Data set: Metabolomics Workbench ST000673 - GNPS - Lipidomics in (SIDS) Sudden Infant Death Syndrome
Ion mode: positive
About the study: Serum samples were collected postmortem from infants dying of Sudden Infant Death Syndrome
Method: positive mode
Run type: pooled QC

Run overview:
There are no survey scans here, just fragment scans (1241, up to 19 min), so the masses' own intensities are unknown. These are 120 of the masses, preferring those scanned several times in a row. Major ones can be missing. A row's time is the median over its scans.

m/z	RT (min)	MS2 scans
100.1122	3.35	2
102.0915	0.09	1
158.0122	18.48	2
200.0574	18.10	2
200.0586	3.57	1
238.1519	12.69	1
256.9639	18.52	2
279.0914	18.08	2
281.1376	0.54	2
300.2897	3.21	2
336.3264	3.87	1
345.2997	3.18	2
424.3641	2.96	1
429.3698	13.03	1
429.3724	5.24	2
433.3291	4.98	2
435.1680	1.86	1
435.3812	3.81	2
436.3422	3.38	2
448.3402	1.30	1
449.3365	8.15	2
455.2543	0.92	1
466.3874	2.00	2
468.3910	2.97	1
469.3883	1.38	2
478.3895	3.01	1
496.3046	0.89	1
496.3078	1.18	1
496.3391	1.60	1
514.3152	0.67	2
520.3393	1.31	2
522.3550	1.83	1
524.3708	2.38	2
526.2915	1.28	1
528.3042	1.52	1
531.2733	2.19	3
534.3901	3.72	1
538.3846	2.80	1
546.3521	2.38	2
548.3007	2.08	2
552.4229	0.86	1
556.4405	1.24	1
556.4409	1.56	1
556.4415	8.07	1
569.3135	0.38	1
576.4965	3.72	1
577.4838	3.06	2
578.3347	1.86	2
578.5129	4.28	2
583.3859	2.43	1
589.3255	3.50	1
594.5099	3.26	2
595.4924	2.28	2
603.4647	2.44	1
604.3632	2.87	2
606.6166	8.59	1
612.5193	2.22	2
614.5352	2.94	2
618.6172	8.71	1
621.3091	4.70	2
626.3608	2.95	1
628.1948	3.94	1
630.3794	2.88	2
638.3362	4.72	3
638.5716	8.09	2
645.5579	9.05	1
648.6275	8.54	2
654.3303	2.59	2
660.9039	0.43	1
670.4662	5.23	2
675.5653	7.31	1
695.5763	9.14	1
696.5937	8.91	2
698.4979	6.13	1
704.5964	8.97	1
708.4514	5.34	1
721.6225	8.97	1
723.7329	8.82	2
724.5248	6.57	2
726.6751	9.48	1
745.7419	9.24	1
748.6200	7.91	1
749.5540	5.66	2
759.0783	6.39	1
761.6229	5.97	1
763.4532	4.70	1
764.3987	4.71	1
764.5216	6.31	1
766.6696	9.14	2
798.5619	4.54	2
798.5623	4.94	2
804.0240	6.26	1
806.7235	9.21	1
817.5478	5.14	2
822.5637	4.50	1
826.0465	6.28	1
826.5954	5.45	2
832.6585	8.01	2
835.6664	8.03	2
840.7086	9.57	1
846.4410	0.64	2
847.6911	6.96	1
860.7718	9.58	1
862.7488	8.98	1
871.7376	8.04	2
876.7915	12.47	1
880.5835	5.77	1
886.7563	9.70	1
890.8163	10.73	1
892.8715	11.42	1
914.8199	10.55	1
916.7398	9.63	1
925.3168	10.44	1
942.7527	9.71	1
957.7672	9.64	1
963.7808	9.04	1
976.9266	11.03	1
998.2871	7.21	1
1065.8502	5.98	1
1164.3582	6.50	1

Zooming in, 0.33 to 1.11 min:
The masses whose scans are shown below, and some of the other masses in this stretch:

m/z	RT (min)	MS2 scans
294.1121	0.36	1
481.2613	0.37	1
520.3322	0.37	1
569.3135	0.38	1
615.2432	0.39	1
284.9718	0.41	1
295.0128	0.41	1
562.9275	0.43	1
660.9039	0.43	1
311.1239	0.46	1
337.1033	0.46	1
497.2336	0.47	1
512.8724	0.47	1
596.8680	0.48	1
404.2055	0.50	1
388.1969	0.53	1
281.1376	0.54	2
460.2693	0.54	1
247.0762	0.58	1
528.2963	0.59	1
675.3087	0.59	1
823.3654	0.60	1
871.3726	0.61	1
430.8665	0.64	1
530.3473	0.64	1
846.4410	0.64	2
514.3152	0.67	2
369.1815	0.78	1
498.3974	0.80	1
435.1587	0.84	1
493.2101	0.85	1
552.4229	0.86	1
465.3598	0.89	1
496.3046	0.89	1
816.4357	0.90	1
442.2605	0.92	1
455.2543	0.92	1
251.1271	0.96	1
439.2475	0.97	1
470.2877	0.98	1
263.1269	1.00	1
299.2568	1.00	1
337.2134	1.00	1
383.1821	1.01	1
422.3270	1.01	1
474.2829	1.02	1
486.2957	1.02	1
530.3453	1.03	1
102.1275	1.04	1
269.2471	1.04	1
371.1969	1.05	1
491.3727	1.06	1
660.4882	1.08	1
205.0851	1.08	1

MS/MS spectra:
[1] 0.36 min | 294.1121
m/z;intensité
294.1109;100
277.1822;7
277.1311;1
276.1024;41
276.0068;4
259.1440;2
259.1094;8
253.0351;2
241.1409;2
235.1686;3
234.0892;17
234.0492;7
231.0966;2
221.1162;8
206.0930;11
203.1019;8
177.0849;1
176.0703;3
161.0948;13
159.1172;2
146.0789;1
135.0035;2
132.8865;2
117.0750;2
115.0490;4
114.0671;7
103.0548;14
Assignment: The ion is C18H16NO3+. A better scan would help confirm this.

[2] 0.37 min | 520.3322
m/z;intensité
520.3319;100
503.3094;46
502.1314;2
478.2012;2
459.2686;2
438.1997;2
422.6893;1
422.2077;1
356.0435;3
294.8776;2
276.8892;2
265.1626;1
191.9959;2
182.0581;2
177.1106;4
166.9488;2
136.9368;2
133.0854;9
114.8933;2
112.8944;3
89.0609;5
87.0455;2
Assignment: Ion formula probably C22H50NO12+.

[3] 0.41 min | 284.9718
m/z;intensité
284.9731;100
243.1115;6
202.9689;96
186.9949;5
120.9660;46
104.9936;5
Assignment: Reads as inorganic or metal-containing ion.

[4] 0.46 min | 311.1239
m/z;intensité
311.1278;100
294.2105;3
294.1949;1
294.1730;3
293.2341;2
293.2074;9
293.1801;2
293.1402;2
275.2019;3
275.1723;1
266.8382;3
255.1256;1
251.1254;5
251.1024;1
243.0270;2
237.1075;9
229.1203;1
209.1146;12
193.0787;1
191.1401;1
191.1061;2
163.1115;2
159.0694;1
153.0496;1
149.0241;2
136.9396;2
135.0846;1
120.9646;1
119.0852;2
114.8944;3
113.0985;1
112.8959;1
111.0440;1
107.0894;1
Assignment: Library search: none. No confident formula. Mass differences fit C2H4O2 to 251.1024. Fragments with one fitting formula: 119.0852 C9H11+.

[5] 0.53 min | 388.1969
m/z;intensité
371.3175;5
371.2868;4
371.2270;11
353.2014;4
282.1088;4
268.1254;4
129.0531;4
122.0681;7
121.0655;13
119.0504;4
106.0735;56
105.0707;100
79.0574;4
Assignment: Ion formula probably C18H30NO8+. This spectrum alone may not be enough to confirm it.
Assigned peaks: m/z 105.0707 C8H9+; m/z 121.0655 C8H9O+

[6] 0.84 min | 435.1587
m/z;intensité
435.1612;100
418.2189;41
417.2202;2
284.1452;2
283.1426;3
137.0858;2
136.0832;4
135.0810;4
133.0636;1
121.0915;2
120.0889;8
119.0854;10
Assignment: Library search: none. No confident formula. Fragments with one fitting formula: 135.0810 C9H11O+, 119.0854 C9H11+.

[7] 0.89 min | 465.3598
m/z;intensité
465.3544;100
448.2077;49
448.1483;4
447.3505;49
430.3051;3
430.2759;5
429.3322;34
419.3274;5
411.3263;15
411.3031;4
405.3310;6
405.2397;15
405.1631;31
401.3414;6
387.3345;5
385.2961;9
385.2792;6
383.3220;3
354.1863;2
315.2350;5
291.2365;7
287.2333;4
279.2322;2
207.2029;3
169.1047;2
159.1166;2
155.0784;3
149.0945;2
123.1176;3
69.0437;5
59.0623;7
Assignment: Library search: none. No confident formula. Mass differences fit H2O to 447.3505. Fragments with one fitting formula: 123.1176 C9H15+.

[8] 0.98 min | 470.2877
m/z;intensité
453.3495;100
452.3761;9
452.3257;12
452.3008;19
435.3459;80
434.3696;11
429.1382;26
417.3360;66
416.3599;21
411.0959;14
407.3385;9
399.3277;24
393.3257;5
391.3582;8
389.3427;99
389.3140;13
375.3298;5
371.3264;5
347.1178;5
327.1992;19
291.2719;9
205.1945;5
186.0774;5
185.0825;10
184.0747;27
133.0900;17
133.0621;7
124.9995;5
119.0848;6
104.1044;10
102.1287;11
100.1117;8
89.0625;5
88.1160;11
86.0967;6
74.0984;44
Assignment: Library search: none. No confident formula. Fragments with one fitting formula: 119.0848 C9H11+, 100.1117 C6H14N+, 86.0967 C5H12N+.

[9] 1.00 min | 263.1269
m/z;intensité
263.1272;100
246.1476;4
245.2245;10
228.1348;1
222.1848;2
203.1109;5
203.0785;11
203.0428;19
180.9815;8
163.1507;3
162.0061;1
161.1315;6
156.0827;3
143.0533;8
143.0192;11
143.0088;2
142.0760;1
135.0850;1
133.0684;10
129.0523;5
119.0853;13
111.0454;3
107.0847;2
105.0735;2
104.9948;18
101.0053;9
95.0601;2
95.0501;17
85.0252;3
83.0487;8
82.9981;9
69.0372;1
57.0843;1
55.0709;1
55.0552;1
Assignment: The ion is C15H19O4+. A better scan would help confirm this.

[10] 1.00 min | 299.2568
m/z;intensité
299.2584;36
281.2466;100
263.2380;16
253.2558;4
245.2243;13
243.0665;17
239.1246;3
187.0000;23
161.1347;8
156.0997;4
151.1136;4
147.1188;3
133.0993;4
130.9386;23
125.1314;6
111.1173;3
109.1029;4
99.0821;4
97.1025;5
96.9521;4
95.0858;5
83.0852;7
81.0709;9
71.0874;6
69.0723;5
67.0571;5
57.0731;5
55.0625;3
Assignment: Ion formula probably C18H35O3+. A better scan would help confirm this.
Assigned peaks: m/z 81.0709 C6H9+; m/z 83.0852 C6H11+; m/z 95.0858 C7H11+; m/z 263.2380 C18H31O+ (2 H2O lost); m/z 281.2466 C18H33O2+ (H2O lost); m/z 299.2584 C18H35O3+ precursor
Ranked candidates for C18H34O3 [M+H]+: 10-Oxooctadecanoic acid, CCCCCCCCC(=O)CCCCCCCCC(=O)O 9%; 12-Oxooctadecanoic acid, CCCCCCC(=O)CCCCCCCCCCC(=O)O 5%; 4-Oxooctadecanoic acid, CCCCCCCCCCCCCCC(=O)CCC(=O)O 3%; none of these 83%

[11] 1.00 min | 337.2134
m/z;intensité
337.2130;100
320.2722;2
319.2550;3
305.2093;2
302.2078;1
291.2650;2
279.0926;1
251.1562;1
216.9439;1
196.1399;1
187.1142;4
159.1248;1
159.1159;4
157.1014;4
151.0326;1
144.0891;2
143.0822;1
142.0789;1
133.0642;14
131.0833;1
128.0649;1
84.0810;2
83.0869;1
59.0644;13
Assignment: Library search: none. No confident formula. Fragments with one fitting formula: 157.1014 C12H13+, 84.0810 C5H10N+.

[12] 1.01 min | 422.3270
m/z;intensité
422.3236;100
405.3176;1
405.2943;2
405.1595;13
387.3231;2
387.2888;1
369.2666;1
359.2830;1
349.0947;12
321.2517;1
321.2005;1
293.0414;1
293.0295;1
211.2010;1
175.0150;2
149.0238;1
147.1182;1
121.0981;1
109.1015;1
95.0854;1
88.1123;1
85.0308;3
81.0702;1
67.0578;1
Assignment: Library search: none. No confident formula. Mass differences fit H2O + NH3 to 387.2888. Fragments with one fitting formula: 109.1015 C8H13+, 95.0854 C7H11+, 81.0702 C6H9+.

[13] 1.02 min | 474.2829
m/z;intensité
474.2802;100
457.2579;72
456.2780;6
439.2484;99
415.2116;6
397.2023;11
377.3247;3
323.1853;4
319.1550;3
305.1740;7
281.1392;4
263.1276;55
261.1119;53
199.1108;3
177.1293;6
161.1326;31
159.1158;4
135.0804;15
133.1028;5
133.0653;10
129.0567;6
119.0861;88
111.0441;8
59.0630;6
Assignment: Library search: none. Tentative formulas, best first: C27H40NO6+ 0.55. The first would be C27H36O6 as [M+NH4]+. Assuming C27H40NO6+: peaks explained: 457.2579 C27H37O6+, 439.2484 C27H35O5+, 415.2116 C24H31O6+, 397.2023 C24H29O5+, 323.1853 C18H27O5+, 305.1740 C18H25O4+, 281.1392 C15H21O5+, 263.1276 C15H19O4+, 261.1119 C15H17O4+, 161.1326 C12H17+, 135.0804 C9H11O+, 133.0653 C9H9O+, 119.0861 C9H11+, 111.0441 C6H7O2+. Mass differences fit NH3 to 457.2579.

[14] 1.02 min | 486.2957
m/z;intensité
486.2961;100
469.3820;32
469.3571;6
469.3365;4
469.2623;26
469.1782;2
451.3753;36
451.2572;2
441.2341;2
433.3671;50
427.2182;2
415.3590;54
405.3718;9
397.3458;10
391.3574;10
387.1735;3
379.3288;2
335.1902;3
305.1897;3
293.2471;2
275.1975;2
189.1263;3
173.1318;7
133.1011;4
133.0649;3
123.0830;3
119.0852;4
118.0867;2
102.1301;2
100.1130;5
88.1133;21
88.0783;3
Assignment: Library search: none. No confident formula. Fragments with one fitting formula: 173.1318 C13H17+, 133.1011 C10H13+, 119.0852 C9H11+, 100.1130 C6H14N+.

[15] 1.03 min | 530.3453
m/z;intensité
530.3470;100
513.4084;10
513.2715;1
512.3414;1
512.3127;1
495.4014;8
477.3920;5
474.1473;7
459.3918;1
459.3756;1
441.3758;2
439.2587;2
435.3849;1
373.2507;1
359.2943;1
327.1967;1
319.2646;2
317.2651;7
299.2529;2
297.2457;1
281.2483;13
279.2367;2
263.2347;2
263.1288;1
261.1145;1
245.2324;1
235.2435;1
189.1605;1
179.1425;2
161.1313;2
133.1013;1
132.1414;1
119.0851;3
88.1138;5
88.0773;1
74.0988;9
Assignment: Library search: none. No confident formula. Fragments with one fitting formula: 133.1013 C10H13+, 119.0851 C9H11+.

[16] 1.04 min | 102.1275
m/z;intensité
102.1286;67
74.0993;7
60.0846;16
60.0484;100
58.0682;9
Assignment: Ion formula probably C6H16N+.

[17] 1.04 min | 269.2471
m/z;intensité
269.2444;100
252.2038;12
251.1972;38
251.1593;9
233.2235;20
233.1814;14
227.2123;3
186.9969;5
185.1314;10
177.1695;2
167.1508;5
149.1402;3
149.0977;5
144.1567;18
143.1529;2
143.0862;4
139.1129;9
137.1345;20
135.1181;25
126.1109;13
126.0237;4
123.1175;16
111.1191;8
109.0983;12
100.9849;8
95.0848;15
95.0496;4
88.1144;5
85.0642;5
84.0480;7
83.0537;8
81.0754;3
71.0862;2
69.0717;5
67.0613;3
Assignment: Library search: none. No confident formula. Fragments with one fitting formula: 123.1175 C9H15+, 95.0848 C7H11+.

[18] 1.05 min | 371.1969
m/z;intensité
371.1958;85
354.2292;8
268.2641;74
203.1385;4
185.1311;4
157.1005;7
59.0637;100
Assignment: The ion is C21H27N2O4+. Another ion of the same compound would help confirm this. Some main peaks are unassigned, so the spectrum may be mixed.

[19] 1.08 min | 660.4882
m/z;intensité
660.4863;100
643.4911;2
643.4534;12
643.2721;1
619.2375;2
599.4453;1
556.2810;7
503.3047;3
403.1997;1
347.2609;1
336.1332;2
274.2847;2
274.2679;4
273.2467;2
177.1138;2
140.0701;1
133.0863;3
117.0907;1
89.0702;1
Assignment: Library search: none. No confident formula. Fragments with one fitting formula: 133.0863 C6H13O3+, 89.0702 C3H9N2O+.

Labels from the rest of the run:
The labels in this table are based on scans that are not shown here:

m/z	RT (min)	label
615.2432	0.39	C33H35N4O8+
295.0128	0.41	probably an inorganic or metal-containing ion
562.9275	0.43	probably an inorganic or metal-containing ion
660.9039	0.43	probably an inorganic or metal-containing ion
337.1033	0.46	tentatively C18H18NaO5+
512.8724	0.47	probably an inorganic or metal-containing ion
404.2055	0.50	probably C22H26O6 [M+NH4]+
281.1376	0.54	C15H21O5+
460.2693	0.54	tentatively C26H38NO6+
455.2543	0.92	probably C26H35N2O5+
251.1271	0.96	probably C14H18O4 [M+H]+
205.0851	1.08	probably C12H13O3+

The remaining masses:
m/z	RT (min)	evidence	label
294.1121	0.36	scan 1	probably C18H16NO3+
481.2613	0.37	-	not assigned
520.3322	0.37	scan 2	tentatively C22H50NO12+
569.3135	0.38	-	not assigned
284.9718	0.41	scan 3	probably an inorganic or metal-containing ion
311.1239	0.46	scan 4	not assigned
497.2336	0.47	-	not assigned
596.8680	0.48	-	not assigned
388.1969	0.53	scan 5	tentatively C18H30NO8+
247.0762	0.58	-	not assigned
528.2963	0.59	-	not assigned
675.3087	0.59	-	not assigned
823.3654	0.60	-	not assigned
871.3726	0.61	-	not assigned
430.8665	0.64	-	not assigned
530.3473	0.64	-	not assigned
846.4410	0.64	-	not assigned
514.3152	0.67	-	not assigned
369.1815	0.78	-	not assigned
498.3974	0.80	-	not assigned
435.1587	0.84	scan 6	not assigned
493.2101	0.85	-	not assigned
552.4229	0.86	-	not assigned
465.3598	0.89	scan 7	not assigned
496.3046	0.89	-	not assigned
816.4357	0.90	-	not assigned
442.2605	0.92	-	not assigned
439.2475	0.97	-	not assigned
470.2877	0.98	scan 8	not assigned
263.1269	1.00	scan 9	probably C15H19O4+
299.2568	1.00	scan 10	tentatively C18H35O3+
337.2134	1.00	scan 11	not assigned
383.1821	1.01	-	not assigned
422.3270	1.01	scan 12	not assigned
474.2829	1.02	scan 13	not assigned
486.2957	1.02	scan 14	not assigned
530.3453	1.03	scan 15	not assigned
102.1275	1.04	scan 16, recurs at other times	tentatively C6H16N+ (perhaps background, or a peak's tail)
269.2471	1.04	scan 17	not assigned
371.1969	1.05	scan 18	probably C21H27N2O4+ (the spectrum may be mixed)
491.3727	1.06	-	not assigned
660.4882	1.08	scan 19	not assigned